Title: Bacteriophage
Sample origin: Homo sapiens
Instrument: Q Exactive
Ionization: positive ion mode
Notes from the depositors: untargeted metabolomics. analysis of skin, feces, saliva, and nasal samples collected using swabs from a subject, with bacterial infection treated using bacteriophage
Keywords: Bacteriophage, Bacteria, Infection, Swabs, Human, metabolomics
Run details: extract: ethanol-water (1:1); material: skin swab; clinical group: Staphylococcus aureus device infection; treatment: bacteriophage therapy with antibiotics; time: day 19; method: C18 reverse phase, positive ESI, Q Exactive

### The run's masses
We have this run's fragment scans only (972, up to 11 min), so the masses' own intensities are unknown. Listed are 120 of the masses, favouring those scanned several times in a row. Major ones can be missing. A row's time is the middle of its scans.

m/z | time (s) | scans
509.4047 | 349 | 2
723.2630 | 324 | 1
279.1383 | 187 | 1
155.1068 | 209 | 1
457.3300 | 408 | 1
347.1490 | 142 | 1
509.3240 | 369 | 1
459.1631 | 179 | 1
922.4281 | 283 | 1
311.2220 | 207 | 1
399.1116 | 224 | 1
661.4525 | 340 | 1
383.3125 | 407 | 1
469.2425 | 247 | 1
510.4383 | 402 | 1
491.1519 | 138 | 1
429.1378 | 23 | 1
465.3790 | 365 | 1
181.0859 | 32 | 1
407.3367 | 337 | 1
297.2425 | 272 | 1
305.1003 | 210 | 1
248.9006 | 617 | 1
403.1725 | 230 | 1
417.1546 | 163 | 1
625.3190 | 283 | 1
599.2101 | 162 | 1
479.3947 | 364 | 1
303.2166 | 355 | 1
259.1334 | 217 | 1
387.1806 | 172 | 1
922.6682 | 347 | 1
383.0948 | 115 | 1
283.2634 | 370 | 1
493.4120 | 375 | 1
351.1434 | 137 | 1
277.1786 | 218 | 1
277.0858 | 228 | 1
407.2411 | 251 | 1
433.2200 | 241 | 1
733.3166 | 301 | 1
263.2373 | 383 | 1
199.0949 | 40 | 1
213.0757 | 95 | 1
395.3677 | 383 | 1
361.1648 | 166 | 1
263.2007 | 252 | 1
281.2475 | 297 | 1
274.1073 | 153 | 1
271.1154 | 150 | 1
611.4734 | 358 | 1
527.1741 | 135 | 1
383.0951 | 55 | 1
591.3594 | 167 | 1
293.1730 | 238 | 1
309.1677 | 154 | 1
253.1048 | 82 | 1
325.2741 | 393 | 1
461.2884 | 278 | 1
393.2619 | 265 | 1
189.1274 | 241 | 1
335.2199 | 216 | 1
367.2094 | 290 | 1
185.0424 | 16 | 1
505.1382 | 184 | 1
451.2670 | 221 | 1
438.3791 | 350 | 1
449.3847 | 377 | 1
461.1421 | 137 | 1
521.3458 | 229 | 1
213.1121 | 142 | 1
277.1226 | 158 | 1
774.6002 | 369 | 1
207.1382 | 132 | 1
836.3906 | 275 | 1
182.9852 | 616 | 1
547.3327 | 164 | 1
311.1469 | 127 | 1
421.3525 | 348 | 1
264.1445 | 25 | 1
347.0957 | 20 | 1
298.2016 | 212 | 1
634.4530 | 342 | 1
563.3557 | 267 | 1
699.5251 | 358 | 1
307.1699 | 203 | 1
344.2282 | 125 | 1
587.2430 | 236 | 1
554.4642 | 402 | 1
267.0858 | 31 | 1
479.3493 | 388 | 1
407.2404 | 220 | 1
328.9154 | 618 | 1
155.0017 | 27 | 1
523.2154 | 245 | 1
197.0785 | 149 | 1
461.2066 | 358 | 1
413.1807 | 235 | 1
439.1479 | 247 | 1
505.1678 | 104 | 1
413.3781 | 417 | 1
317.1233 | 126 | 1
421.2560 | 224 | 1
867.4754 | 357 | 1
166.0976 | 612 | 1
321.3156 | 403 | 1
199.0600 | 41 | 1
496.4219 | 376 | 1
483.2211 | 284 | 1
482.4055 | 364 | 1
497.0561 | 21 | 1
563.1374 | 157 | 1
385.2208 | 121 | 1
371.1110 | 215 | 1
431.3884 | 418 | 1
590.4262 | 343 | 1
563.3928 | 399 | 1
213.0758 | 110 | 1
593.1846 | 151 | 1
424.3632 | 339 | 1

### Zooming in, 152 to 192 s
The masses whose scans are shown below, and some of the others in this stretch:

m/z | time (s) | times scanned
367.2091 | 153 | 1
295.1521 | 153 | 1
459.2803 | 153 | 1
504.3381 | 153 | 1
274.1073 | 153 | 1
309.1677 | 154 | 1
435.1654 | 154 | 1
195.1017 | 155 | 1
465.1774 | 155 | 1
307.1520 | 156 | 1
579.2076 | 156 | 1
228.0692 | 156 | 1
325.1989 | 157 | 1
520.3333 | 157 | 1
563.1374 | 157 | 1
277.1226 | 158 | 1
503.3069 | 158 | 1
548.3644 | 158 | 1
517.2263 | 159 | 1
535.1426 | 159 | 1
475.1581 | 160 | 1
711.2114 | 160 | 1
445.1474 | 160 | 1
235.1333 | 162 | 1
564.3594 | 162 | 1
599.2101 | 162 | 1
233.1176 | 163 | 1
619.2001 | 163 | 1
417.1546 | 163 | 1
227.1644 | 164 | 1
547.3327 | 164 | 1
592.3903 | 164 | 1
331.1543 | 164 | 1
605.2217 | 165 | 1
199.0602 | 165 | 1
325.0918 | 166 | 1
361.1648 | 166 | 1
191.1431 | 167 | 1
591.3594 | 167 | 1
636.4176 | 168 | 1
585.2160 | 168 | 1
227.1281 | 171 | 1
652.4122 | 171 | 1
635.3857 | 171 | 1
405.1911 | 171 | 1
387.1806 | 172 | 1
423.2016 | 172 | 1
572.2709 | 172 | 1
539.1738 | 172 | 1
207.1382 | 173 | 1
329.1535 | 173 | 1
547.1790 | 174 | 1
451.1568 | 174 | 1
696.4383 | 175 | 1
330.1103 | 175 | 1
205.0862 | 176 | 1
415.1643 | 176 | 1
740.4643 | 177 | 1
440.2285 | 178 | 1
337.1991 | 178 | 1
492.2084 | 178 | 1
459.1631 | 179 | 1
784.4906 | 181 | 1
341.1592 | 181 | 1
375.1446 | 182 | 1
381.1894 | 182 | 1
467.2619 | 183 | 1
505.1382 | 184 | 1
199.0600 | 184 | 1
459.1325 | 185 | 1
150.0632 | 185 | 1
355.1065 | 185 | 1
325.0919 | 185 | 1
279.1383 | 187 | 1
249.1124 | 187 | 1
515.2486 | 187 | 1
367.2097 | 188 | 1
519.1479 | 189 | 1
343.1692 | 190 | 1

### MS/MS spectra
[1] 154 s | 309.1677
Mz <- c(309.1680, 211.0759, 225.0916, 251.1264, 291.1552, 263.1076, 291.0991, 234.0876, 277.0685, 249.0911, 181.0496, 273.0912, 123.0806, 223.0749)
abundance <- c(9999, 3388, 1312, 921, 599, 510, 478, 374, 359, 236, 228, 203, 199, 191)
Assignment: Ion formula probably C15H26NaO5+. This scan alone may not settle the call.

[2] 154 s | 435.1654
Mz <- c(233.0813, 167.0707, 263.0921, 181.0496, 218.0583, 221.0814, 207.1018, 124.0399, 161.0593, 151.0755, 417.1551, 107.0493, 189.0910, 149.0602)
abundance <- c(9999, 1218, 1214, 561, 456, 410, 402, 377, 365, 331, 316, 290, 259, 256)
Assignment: Tentatively Ciwujiatone, COc1cc(C(=O)C2COC(c3cc(OC)c(O)c(OC)c3)C2CO)cc(OC)c1O (C22H26O9, [M+H]+).
Peaks:
263.0921 C14H15O5+
233.0813 C13H13O4+
221.0814 C12H13O4+
207.1018 C12H15O3+
181.0496 C9H9O4+
167.0707 C9H11O3+
Structure candidates for C22H26O9 [M+H]+, most likely first:
Ciwujiatone, COc1cc(C(=O)C2COC(c3cc(OC)c(O)c(OC)c3)C2CO)cc(OC)c1O, p=65%
none of these, p=35%

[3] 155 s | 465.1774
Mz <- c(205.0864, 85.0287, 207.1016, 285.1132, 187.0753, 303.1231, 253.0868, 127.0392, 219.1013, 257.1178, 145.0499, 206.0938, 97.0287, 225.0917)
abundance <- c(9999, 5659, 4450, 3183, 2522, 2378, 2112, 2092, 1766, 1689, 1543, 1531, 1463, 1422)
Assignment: Ion formula probably C23H29O10+.
Peaks:
303.1231 C17H19O5+
285.1132 C17H17O4+
257.1178 C16H17O3+
253.0868 C16H13O3+
225.0917 C15H13O2+
219.1013 C13H15O3+
207.1016 C12H15O3+
206.0938 C12H14O3+•
205.0864 C12H13O3+
187.0753 C12H11O2+
145.0499 C6H9O4+
127.0392 C6H7O3+
97.0287 C5H5O2+
85.0287 C4H5O2+

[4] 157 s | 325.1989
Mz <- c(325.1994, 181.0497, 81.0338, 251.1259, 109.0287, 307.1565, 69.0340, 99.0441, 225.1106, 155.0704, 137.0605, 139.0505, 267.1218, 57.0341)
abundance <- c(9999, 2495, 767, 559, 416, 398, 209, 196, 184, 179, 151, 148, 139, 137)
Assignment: Ion formula probably C16H30NaO5+. This scan alone may not settle the call.

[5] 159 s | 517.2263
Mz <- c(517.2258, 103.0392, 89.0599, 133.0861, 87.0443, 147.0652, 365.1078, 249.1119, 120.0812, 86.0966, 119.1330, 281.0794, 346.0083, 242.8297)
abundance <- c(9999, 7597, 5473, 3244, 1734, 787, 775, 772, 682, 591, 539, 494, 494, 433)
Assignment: Likely formula C22H38O12 ([M+Na]+, ion C22H38NaO12+).
Peaks:
517.2258 C22H38NaO12+ precursor
365.1078 C14H21O11+
249.1119 C14H17O4+
147.0652 C6H11O4+
133.0861 C6H13O3+
103.0392 C4H7O3+
89.0599 C4H9O2+
87.0443 C4H7O2+

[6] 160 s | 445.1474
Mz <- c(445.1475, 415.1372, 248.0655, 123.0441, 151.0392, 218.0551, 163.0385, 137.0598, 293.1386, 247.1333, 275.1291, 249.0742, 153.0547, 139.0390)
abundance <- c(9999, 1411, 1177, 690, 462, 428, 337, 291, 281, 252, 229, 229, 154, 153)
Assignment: Tentatively COc1cc(C(O)C(CO)Oc2c(OC)cc(C(=O)CCO)cc2OC)ccc1O or a related isomer (C21H26O9, [M+Na]+).
Peaks:
445.1475 C21H26NaO9+ precursor
415.1372 C20H24NaO8+ loss of CH2O
293.1386 C16H21O5+
275.1291 C16H19O4+
249.0742 C11H14NaO5+
248.0655 C11H13NaO5+•
247.1333 C15H19O3+
218.0551 C10H11NaO4+•
163.0385 C9H7O3+
153.0547 C8H9O3+
151.0392 C8H7O3+
139.0390 C7H7O3+
137.0598 C8H9O2+
123.0441 C7H7O2+
Structure candidates for C21H26O9 [M+Na]+, most likely first:
COc1cc(C(O)C(CO)Oc2c(OC)cc(C(=O)CCO)cc2OC)ccc1O, p=33%
none of these, p=67%

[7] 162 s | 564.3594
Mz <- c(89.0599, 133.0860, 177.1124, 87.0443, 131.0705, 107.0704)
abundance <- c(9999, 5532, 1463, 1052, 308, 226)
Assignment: [M+NH4]+ of dodecaethylene glycol (C24H50O13); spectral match. OCCOCCOCCOCCOCCOCCOCCOCCOCCOCCOCCOCCO Regioisomers cannot be ruled out by MS2.
Peaks:
177.1124 C8H17O4+
133.0860 C6H13O3+
131.0705 C6H11O3+
89.0599 C4H9O2+
87.0443 C4H7O2+

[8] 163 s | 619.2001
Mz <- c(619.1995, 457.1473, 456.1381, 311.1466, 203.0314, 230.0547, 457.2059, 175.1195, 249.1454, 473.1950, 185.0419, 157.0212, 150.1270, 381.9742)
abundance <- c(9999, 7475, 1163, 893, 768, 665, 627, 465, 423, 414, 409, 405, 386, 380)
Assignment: Likely formula C28H36O14 ([M+Na]+, ion C28H36NaO14+).
Peaks:
619.1995 C28H36NaO14+ precursor
457.1473 C22H26NaO9+
456.1381 C22H25NaO9+•
311.1466 C14H24NaO6+
249.1454 C13H22NaO3+
203.0314 C9H8NaO4+
185.0419 C6H10NaO5+
Structure candidates for C28H36O14 [M+Na]+, most likely first:
COc1cc(C=CCO)cc(OC)c1OC(CO)C(=O)c1cc(OC)c(OC2OC(CO)C(O)C(O)C2O)c(OC)c1 (in silico), p=17%
COc1cc(C(=O)C2COC(c3cc(OC)c(OC4OC(CO)C(O)C(O)C4O)c(OC)c3)C2CO)cc(OC)c1O, p=4%
COc1cc(C2OCC(C(=O)c3c(OC)cc(OC4OC(CO)C(O)C(O)C4O)cc3OC)C2CO)cc(OC)c1O, p=3%
none of these, p=76%

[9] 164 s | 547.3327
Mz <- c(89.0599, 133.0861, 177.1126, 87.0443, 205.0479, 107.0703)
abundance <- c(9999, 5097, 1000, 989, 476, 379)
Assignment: Comes out with scan 7, and the two masses fit one molecule, C24H50O13, as [M+NH4]+ there and [M+H]+ here. Tentatively dodecaethylene glycol, OCCOCCOCCOCCOCCOCCOCCOCCOCCOCCOCCOCCO (C24H50O13, [M+H]+).
Peaks:
177.1126 C8H17O4+
133.0861 C6H13O3+
89.0599 C4H9O2+
87.0443 C4H7O2+
Structure candidates for C24H50O13 [M+H]+, most likely first:
dodecaethylene glycol, OCCOCCOCCOCCOCCOCCOCCOCCOCCOCCOCCOCCO, p=60%
none of these, p=40%

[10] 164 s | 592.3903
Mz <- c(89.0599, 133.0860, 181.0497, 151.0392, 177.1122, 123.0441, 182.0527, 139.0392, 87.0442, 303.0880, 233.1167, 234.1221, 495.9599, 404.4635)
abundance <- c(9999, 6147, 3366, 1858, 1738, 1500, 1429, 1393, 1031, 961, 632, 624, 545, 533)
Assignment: Likely formula C26H54O13 ([M+NH4]+, ion C26H58NO13+).
Peaks:
233.1167 C14H17O3+
181.0497 C9H9O4+
177.1122 C8H17O4+
151.0392 C8H7O3+
139.0392 C7H7O3+
133.0860 C6H13O3+
123.0441 C7H7O2+
89.0599 C4H9O2+
87.0442 C4H7O2+

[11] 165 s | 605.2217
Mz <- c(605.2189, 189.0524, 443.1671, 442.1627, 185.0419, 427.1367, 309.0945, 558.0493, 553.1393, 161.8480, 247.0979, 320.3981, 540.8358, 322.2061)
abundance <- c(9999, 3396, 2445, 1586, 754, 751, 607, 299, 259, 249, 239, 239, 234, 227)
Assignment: Tentatively Tortoside B (Manglieside E), COc1cc(C2OCC(Cc3cc(OC)c(OC4OC(CO)C(O)C(O)C4O)c(OC)c3)C2CO)cc(OC)c1O or a related isomer (C28H38O13, [M+Na]+).
Peaks:
605.2189 C28H38NaO13+ precursor
443.1671 C22H28NaO8+
427.1367 C21H24NaO8+
309.0945 C13H18NaO7+
189.0524 C9H10NaO3+
185.0419 C6H10NaO5+
Structure candidates for C28H38O13 [M+Na]+, most likely first:
Tortoside B (Manglieside E), COc1cc(C2OCC(Cc3cc(OC)c(OC4OC(CO)C(O)C(O)C4O)c(OC)c3)C2CO)cc(OC)c1O, p=19%
5,5'-Dimethoxylariciresinol 4-O-glucoside, COc1cc(CC2COC(c3cc(OC)c(OC4OC(CO)C(O)C(O)C4O)c(OC)c3)C2CO)cc(OC)c1O, p=15%
COc1cc(C2CC(CO)C(Cc3cc(OC)c(OC4OC(CO)C(O)C(O)C4O)c(OC)c3)O2)cc(OC)c1O, p=7%
none of these, p=59%

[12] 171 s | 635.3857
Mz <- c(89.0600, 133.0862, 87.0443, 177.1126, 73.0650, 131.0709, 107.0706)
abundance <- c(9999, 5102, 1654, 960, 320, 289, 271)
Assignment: Likely HO-PEG14-OH, OCCOCCOCCOCCOCCOCCOCCOCCOCCOCCOCCOCCOCCOCCO (C28H58O15, [M+H]+).
Peaks:
177.1126 C8H17O4+
133.0862 C6H13O3+
89.0600 C4H9O2+
87.0443 C4H7O2+
Structure candidates for C28H58O15 [M+H]+, most likely first:
HO-PEG14-OH, OCCOCCOCCOCCOCCOCCOCCOCCOCCOCCOCCOCCOCCOCCO, p=83%
none of these, p=17%

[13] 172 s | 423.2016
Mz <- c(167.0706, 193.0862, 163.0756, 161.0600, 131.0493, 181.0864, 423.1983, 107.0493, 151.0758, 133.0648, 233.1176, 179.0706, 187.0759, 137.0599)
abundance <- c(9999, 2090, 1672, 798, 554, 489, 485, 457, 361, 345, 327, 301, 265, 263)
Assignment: Tentatively 5,5'-Dimethoxysecoisolariciresinol, COc1cc(CC(CO)C(CO)Cc2cc(OC)c(O)c(OC)c2)cc(OC)c1O (C22H30O8, [M+H]+).
Peaks:
423.1983 C22H31O8+ precursor
193.0862 C11H13O3+
181.0864 C10H13O3+
167.0706 C9H11O3+
163.0756 C10H11O2+
161.0600 C10H9O2+
131.0493 C9H7O+
107.0493 C7H7O+
Structure candidates for C22H30O8 [M+H]+, most likely first:
5,5'-Dimethoxysecoisolariciresinol, COc1cc(CC(CO)C(CO)Cc2cc(OC)c(O)c(OC)c2)cc(OC)c1O, p=56%
COc1cc(CC(O)C(O)CC(O)CCc2cc(OC)c(O)c(OC)c2)ccc1O, p=4%
none of these, p=40%

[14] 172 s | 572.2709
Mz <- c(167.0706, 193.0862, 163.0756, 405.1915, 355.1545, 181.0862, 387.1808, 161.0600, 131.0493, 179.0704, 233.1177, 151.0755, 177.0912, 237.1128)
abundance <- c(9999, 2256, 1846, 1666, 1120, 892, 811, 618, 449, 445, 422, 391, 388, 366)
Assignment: Tentatively Ssioriside, COc1cc(CC(CO)C(COC2OCC(O)C(O)C2O)Cc2cc(OC)c(O)c(OC)c2)cc(OC)c1O or a related isomer (C27H38O12, [M+NH4]+).
Peaks:
405.1915 C22H29O7+
233.1177 C14H17O3+
193.0862 C11H13O3+
181.0862 C10H13O3+
179.0704 C10H11O3+
167.0706 C9H11O3+
163.0756 C10H11O2+
161.0600 C10H9O2+
131.0493 C9H7O+

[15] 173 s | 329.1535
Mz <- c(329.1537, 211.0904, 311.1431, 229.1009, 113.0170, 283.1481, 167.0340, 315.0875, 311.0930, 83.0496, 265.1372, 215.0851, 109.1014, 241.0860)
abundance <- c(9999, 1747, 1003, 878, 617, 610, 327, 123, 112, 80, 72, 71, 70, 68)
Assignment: Likely formula C15H24N2O4S ([M+H]+, ion C15H25N2O4S+).
Peaks:
329.1537 C15H25N2O4S+ precursor
311.1431 C15H23N2O3S+ loss of H2O
283.1481 C14H23N2O2S+ loss of CH2O2
265.1372 C14H21N2OS+ loss of CH2O2 + H2O
229.1009 C10H17N2O2S+
215.0851 C9H15N2O2S+
211.0904 C10H15N2OS+
167.0340 C8H7O4+
113.0170 C4H5N2S+
83.0496 C5H7O+

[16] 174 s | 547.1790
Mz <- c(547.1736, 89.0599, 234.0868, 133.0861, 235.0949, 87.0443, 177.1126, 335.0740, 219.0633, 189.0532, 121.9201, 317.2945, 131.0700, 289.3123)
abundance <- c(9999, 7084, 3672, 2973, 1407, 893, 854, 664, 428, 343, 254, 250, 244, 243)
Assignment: Ranked ion formulas (unconfirmed): C25H32NaO12+ 0.74. The first would be C25H32O12 as [M+Na]+. Assuming C25H32NaO12+: assigned product ions: 335.0740 C14H16NaO8+, 235.0949 C11H16NaO4+, 219.0633 C10H12NaO4+, 189.0532 C9H10NaO3+, 177.1126 C8H17O4+, 133.0861 C6H13O3+, 89.0599 C4H9O2+, 87.0443 C4H7O2+.

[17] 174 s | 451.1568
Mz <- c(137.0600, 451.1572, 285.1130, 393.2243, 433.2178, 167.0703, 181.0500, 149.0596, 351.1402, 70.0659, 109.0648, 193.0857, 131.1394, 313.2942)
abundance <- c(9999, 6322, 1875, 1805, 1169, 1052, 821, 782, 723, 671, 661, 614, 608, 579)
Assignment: Ion formula probably C20H28NaO10+. This scan alone may not settle the call.
Peaks:
451.1572 C20H28NaO10+ precursor
285.1130 C17H17O4+
193.0857 C11H13O3+
181.0500 C9H9O4+
167.0703 C9H11O3+
149.0596 C9H9O2+
137.0600 C8H9O2+
109.0648 C7H9O+

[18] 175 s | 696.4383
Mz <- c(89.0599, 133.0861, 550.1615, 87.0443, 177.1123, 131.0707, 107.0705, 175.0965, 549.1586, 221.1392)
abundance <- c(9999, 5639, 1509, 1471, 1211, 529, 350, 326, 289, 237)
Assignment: Likely HO-PEG15-OH, OCCOCCOCCOCCOCCOCCOCCOCCOCCOCCOCCOCCOCCOCCOCCO (C30H62O16, [M+NH4]+). Likely class: Organooxygen compounds.
Peaks:
177.1123 C8H17O4+
133.0861 C6H13O3+
131.0707 C6H11O3+
89.0599 C4H9O2+
87.0443 C4H7O2+
Structure candidates for C30H62O16 [M+NH4]+, most likely first:
HO-PEG15-OH, OCCOCCOCCOCCOCCOCCOCCOCCOCCOCCOCCOCCOCCOCCOCCO, p=88%
none of these, p=12%

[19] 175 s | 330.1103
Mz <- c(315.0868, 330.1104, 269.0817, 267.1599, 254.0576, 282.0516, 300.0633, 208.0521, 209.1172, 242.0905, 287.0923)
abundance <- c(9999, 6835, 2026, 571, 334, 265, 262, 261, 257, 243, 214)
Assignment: Likely metal adduct ion.

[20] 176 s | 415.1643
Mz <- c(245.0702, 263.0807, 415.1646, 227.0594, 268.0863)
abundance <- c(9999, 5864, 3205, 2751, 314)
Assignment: Unknown.

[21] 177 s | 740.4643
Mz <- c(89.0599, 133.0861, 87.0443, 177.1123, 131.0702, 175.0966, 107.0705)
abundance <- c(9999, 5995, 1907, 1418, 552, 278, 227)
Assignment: Likely HO-PEG16-OH, OCCOCCOCCOCCOCCOCCOCCOCCOCCOCCOCCOCCOCCOCCOCCOCCO (C32H66O17, [M+NH4]+). Likely class: Organooxygen compounds.
Peaks:
177.1123 C8H17O4+
133.0861 C6H13O3+
131.0702 C6H11O3+
89.0599 C4H9O2+
87.0443 C4H7O2+
Structure candidates for C32H66O17 [M+NH4]+, most likely first:
HO-PEG16-OH, OCCOCCOCCOCCOCCOCCOCCOCCOCCOCCOCCOCCOCCOCCOCCOCCO, p=84%
none of these, p=16%

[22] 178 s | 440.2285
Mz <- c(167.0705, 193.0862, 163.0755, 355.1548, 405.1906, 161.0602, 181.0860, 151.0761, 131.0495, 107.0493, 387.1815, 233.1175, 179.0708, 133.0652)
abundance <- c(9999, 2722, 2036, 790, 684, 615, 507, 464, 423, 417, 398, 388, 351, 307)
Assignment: Tentatively 5,5'-Dimethoxysecoisolariciresinol, COc1cc(CC(CO)C(CO)Cc2cc(OC)c(O)c(OC)c2)cc(OC)c1O (C22H30O8, [M+NH4]+). Likely class: Dibenzylbutane lignans.
Peaks:
405.1906 C22H29O7+ loss of H2O + NH3
355.1548 C21H23O5+
193.0862 C11H13O3+
181.0860 C10H13O3+
167.0705 C9H11O3+
163.0755 C10H11O2+
161.0602 C10H9O2+
151.0761 C9H11O2+
131.0495 C9H7O+
107.0493 C7H7O+
Structure candidates for C22H30O8 [M+NH4]+, most likely first:
5,5'-Dimethoxysecoisolariciresinol, COc1cc(CC(CO)C(CO)Cc2cc(OC)c(O)c(OC)c2)cc(OC)c1O, p=54%
none of these, p=46%

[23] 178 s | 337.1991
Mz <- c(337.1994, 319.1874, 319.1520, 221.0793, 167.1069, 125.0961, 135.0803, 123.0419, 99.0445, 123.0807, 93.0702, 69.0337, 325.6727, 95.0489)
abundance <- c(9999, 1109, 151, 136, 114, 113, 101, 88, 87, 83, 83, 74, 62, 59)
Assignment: Ion formula probably C17H30NaO5+.
Peaks:
337.1994 C17H30NaO5+ precursor
319.1874 C17H28NaO4+ loss of H2O
221.0793 C10H14NaO4+
167.1069 C10H15O2+
135.0803 C9H11O+
125.0961 C8H13O+
123.0807 C8H11O+
123.0419 C5H8NaO2+
99.0445 C5H7O2+
95.0489 C6H7O+
93.0702 C7H9+
69.0337 C4H5O+

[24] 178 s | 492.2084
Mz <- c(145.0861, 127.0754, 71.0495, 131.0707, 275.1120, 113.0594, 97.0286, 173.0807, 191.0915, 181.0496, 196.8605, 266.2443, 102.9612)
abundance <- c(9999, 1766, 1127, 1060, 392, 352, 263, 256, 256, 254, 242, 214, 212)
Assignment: Likely formula C21H30O12 ([M+NH4]+, ion C21H34NO12+).
Peaks:
145.0861 C7H13O3+
131.0707 C6H11O3+
127.0754 C7H11O2+
71.0495 C4H7O+

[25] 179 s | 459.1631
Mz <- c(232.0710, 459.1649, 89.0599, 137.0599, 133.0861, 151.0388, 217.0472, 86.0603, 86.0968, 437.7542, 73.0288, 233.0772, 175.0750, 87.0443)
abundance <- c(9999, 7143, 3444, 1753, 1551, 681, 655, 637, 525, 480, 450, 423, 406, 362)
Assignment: Tentatively COc1cc(C(O)C(CO)Oc2c(OC)cc(C=CCO)cc2OC)cc(OC)c1O (C22H28O9, [M+Na]+).
Peaks:
459.1649 C22H28NaO9+ precursor
232.0710 C11H13NaO4+•
217.0472 C10H10NaO4+
175.0750 C11H11O2+
151.0388 C8H7O3+
137.0599 C8H9O2+
133.0861 C6H13O3+
89.0599 C4H9O2+
73.0288 C3H5O2+
Structure candidates for C22H28O9 [M+Na]+, most likely first:
COc1cc(C(O)C(CO)Oc2c(OC)cc(C=CCO)cc2OC)cc(OC)c1O, p=50%
none of these, p=50%

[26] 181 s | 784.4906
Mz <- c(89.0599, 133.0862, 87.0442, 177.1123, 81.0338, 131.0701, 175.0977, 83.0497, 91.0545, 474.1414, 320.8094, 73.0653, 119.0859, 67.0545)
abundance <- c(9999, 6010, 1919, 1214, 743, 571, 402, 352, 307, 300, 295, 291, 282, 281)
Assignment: Likely HO-PEG17-OH, OCCOCCOCCOCCOCCOCCOCCOCCOCCOCCOCCOCCOCCOCCOCCOCCOCCO (C34H70O18, [M+NH4]+). Likely class: Organooxygen compounds.
Peaks:
177.1123 C8H17O4+
133.0862 C6H13O3+
131.0701 C6H11O3+
89.0599 C4H9O2+
87.0442 C4H7O2+
81.0338 C5H5O+
Structure candidates for C34H70O18 [M+NH4]+, most likely first:
HO-PEG17-OH, OCCOCCOCCOCCOCCOCCOCCOCCOCCOCCOCCOCCOCCOCCOCCOCCOCCO, p=87%
none of these, p=13%

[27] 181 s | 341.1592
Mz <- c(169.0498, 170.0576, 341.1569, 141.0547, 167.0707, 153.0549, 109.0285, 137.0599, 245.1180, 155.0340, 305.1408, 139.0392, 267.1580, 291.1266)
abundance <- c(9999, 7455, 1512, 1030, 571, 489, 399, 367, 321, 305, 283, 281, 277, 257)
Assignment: Ion formula probably C17H25O7+. This ion alone may not settle the call.
Peaks:
341.1569 C17H25O7+ precursor
170.0576 C8H10O4+•
169.0498 C8H9O4+
167.0707 C9H11O3+
153.0549 C8H9O3+
141.0547 C7H9O3+

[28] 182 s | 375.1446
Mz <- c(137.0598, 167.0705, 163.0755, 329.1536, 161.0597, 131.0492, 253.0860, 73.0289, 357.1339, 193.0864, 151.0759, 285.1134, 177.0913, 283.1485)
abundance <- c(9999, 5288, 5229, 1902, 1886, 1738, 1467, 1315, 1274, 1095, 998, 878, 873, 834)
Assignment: The ion is C20H23O7+.
Peaks:
357.1339 C20H21O6+ loss of H2O
285.1134 C17H17O4+ loss of C3H6O3
253.0860 C16H13O3+
193.0864 C11H13O3+
177.0913 C11H13O2+
167.0705 C9H11O3+
163.0755 C10H11O2+
161.0597 C10H9O2+
151.0759 C9H11O2+
137.0598 C8H9O2+
131.0492 C9H7O+
73.0289 C3H5O2+

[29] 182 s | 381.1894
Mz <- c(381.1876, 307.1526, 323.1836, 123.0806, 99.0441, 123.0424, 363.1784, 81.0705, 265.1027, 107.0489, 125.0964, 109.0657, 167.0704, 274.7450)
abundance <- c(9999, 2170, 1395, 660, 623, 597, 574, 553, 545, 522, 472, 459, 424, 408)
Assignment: Likely formula C18H30O7 ([M+Na]+, ion C18H30NaO7+). This scan alone may not settle the call.
Peaks:
381.1876 C18H30NaO7+ precursor
363.1784 C18H28NaO6+ loss of H2O
323.1836 C16H28NaO5+ loss of C2H2O2
307.1526 C15H24NaO5+ loss of C3H6O2
167.0704 C9H11O3+
125.0964 C8H13O+
123.0806 C8H11O+
123.0424 C5H8NaO2+
109.0657 C7H9O+
107.0489 C7H7O+
99.0441 C5H7O2+
81.0705 C6H9+

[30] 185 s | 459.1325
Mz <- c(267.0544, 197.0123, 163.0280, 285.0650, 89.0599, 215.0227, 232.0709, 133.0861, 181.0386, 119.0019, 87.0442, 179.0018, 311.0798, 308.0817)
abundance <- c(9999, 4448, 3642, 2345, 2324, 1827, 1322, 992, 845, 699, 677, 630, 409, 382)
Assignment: Small ions: 133.0861 C6H13O3+, 89.0599 C4H9O2+, 87.0442 C4H7O2+. Possible markers: 89.0599 (polyethylene glycol unit).

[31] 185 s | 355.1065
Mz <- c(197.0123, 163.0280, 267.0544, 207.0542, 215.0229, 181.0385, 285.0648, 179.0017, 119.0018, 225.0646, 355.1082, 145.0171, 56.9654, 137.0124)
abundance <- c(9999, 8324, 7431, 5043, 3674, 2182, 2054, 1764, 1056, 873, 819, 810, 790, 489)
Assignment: Likely metal adduct ion.

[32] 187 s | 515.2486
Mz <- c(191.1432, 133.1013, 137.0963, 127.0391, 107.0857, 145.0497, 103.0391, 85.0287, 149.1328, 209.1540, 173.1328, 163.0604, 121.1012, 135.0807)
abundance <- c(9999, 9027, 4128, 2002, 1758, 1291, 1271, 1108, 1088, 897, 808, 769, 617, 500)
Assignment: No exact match. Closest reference: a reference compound, CC1=C(C=CC(C)OC2OC(CO)C(O)C(O)C2OC2OCC(O)(CO)C2O)C(C)(C)CC(=O)C1 ([M+H]+ 503.2487), shifted by +12.0000 (+C). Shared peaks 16, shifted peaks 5. Ion C25H39O11+, neutral C25H38O11. The scaffold is a hypothesis.
Peaks:
209.1540 C13H21O2+
191.1432 C13H19O+
173.1328 C13H17+
149.1328 C11H17+
145.0497 C6H9O4+
137.0963 C9H13O+
135.0807 C9H11O+
133.1013 C10H13+
121.1012 C9H13+
107.0857 C8H11+
85.0287 C4H5O2+

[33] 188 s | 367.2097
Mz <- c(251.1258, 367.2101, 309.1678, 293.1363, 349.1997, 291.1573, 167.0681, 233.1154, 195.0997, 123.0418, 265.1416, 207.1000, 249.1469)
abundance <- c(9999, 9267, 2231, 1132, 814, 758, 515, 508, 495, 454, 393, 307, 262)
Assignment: Likely formula C18H32O6 ([M+Na]+, ion C18H32NaO6+).
Peaks:
367.2101 C18H32NaO6+ precursor
349.1997 C18H30NaO5+ loss of H2O
309.1678 C15H26NaO5+ loss of C3H6O
293.1363 C14H22NaO5+ loss of C4H10O
291.1573 C15H24NaO4+ loss of C3H8O2
251.1258 C12H20NaO4+
233.1154 C12H18NaO3+
195.0997 C9H16NaO3+
167.0681 C7H12NaO3+
123.0418 C5H8NaO2+

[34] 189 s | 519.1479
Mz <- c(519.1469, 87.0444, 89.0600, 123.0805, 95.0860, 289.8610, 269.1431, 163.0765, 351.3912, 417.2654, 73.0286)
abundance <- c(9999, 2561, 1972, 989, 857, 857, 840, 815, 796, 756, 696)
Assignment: Ion formula probably C23H28NaO12+.
Peaks:
519.1469 C23H28NaO12+ precursor
163.0765 C10H11O2+
123.0805 C8H11O+
95.0860 C7H11+
89.0600 C4H9O2+
87.0444 C4H7O2+
73.0286 C3H5O2+

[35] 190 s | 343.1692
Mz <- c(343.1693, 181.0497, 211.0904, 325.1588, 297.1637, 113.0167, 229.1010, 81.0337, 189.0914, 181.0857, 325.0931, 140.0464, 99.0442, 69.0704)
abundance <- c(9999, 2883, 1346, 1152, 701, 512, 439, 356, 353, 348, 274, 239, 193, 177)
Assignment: Ion formula probably C16H27N2O4S+.
Peaks:
343.1693 C16H27N2O4S+ precursor
325.1588 C16H25N2O3S+ loss of H2O
297.1637 C15H25N2O2S+ loss of CH2O2
229.1010 C10H17N2O2S+
211.0904 C10H15N2OS+
189.0914 C12H13O2+
181.0857 C10H13O3+
181.0497 C9H9O4+
113.0167 C4H5N2S+
99.0442 C5H7O2+
81.0337 C5H5O+
69.0704 C5H9+

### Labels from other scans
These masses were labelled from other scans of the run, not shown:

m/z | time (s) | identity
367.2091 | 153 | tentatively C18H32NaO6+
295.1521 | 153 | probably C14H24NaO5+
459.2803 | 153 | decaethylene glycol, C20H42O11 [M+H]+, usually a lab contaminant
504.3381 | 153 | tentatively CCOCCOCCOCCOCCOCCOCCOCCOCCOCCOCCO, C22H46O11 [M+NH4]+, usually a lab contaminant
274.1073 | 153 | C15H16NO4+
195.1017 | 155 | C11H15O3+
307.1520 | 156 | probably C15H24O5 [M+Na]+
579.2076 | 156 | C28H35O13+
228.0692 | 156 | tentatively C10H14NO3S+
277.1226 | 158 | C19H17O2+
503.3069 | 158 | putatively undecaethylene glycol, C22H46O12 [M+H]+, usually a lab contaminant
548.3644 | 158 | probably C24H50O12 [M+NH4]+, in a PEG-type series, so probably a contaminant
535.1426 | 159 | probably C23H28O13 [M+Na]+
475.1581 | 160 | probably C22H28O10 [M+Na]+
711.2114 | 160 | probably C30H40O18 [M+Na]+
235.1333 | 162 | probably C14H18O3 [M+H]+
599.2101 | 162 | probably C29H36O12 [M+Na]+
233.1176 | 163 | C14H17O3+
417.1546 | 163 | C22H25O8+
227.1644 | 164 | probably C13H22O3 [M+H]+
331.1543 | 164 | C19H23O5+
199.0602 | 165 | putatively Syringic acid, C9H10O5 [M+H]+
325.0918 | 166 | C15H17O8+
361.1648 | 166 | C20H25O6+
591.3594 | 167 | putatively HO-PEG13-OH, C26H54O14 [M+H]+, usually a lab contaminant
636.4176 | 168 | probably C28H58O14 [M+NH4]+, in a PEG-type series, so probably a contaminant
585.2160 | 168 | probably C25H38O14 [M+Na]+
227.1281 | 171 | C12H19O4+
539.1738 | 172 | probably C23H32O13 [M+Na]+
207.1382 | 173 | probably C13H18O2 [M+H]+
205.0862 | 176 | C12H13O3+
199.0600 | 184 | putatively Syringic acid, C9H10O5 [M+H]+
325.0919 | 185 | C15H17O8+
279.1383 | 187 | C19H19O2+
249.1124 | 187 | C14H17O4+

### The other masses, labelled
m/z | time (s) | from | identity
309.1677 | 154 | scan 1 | tentatively C15H26NaO5+
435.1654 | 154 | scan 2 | tentatively Ciwujiatone, C22H26O9 [M+H]+
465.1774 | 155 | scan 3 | tentatively C23H29O10+
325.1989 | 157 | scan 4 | tentatively C16H30NaO5+
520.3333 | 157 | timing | probably [M+NH4]+ of the molecule that gives 503.3069 (putatively undecaethylene glycol), usually a lab contaminant
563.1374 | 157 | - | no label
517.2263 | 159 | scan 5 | probably C22H38O12 [M+Na]+
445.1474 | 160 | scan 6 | tentatively COc1cc(C(O)C(CO)Oc2c(OC)cc(C(=O)CCO)cc2OC)ccc1O or an isomer, C21H26O9 [M+Na]+
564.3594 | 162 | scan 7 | putatively dodecaethylene glycol, C24H50O13 [M+NH4]+, usually a lab contaminant
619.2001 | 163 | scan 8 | probably C28H36O14 [M+Na]+
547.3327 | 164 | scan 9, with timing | probably [M+H]+ of the molecule that gives 564.3594 (putatively dodecaethylene glycol), usually a lab contaminant
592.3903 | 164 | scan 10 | probably C26H54O13 [M+NH4]+, in a PEG-type series, so probably a contaminant
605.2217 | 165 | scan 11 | tentatively Tortoside B (Manglieside E) or an isomer, C28H38O13 [M+Na]+
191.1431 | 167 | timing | probably [M+H-2H2O]+ of the molecule that gives 227.1644 (C13H22O3)
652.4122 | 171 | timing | probably [M+NH4]+ of the molecule that gives 635.3857 (likely HO-PEG14-OH), usually a lab contaminant
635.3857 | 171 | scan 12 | likely HO-PEG14-OH, C28H58O15 [M+H]+, usually a lab contaminant
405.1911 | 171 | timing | probably [M+H-H2O]+ of the molecule that gives 423.2016 (tentatively 5,5'-Dimethoxysecoisolariciresinol)
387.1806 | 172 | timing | probably [M+H-2H2O]+ of the molecule that gives 423.2016 (tentatively 5,5'-Dimethoxysecoisolariciresinol)
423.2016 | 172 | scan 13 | tentatively 5,5'-Dimethoxysecoisolariciresinol, C22H30O8 [M+H]+
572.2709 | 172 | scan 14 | tentatively Ssioriside or an isomer, C27H38O12 [M+NH4]+
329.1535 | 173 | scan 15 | probably C15H24N2O4S [M+H]+
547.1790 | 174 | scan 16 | no label
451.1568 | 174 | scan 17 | tentatively C20H28NaO10+
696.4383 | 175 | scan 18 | likely HO-PEG15-OH, C30H62O16 [M+NH4]+, usually a lab contaminant
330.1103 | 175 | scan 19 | probably a metal adduct ion
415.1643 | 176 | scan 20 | no label
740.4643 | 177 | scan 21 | likely HO-PEG16-OH, C32H66O17 [M+NH4]+, usually a lab contaminant
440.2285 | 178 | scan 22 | tentatively 5,5'-Dimethoxysecoisolariciresinol, C22H30O8 [M+NH4]+
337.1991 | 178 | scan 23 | tentatively C17H30NaO5+
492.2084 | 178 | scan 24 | probably C21H30O12 [M+NH4]+
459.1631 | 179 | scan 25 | tentatively COc1cc(C(O)C(CO)Oc2c(OC)cc(C=CCO)cc2OC)cc(OC)c1O, C22H28O9 [M+Na]+
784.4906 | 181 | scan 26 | likely HO-PEG17-OH, C34H70O18 [M+NH4]+, usually a lab contaminant
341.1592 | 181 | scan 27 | tentatively C17H25O7+
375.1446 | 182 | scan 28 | C20H23O7+
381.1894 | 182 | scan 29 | probably C18H30O7 [M+Na]+
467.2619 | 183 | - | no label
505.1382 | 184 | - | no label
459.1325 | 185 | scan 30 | no label
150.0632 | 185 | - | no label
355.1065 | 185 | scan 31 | probably a metal adduct ion
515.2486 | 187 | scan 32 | probably C25H38O11 [M+H]+
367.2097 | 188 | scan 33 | probably C18H32O6 [M+Na]+
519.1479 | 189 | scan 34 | tentatively C23H28NaO12+
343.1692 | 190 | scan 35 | tentatively C16H27N2O4S+

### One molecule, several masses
- At 158 s, 2 masses probably come from one molecule, putatively undecaethylene glycol (C22H46O12), usually a lab contaminant: 503.3069 [M+H]+ and 520.3333 [M+NH4]+.
- At 162 s, 2 masses probably come from one molecule, putatively dodecaethylene glycol (C24H50O13), usually a lab contaminant: 564.3594 [M+NH4]+ and 547.3327 [M+H]+.
- At 164 s, 2 masses probably come from one molecule, C13H22O3: 227.1644 [M+H]+ and 191.1431 [M+H-2H2O]+.
- At 171 s, 2 masses probably come from one molecule, likely HO-PEG14-OH (C28H58O15), usually a lab contaminant: 635.3857 [M+H]+ and 652.4122 [M+NH4]+.
- At 172 s, 3 masses probably come from one molecule, tentatively 5,5'-Dimethoxysecoisolariciresinol (C22H30O8): 423.2016 [M+H]+, 405.1911 [M+H-H2O]+ and 387.1806 [M+H-2H2O]+.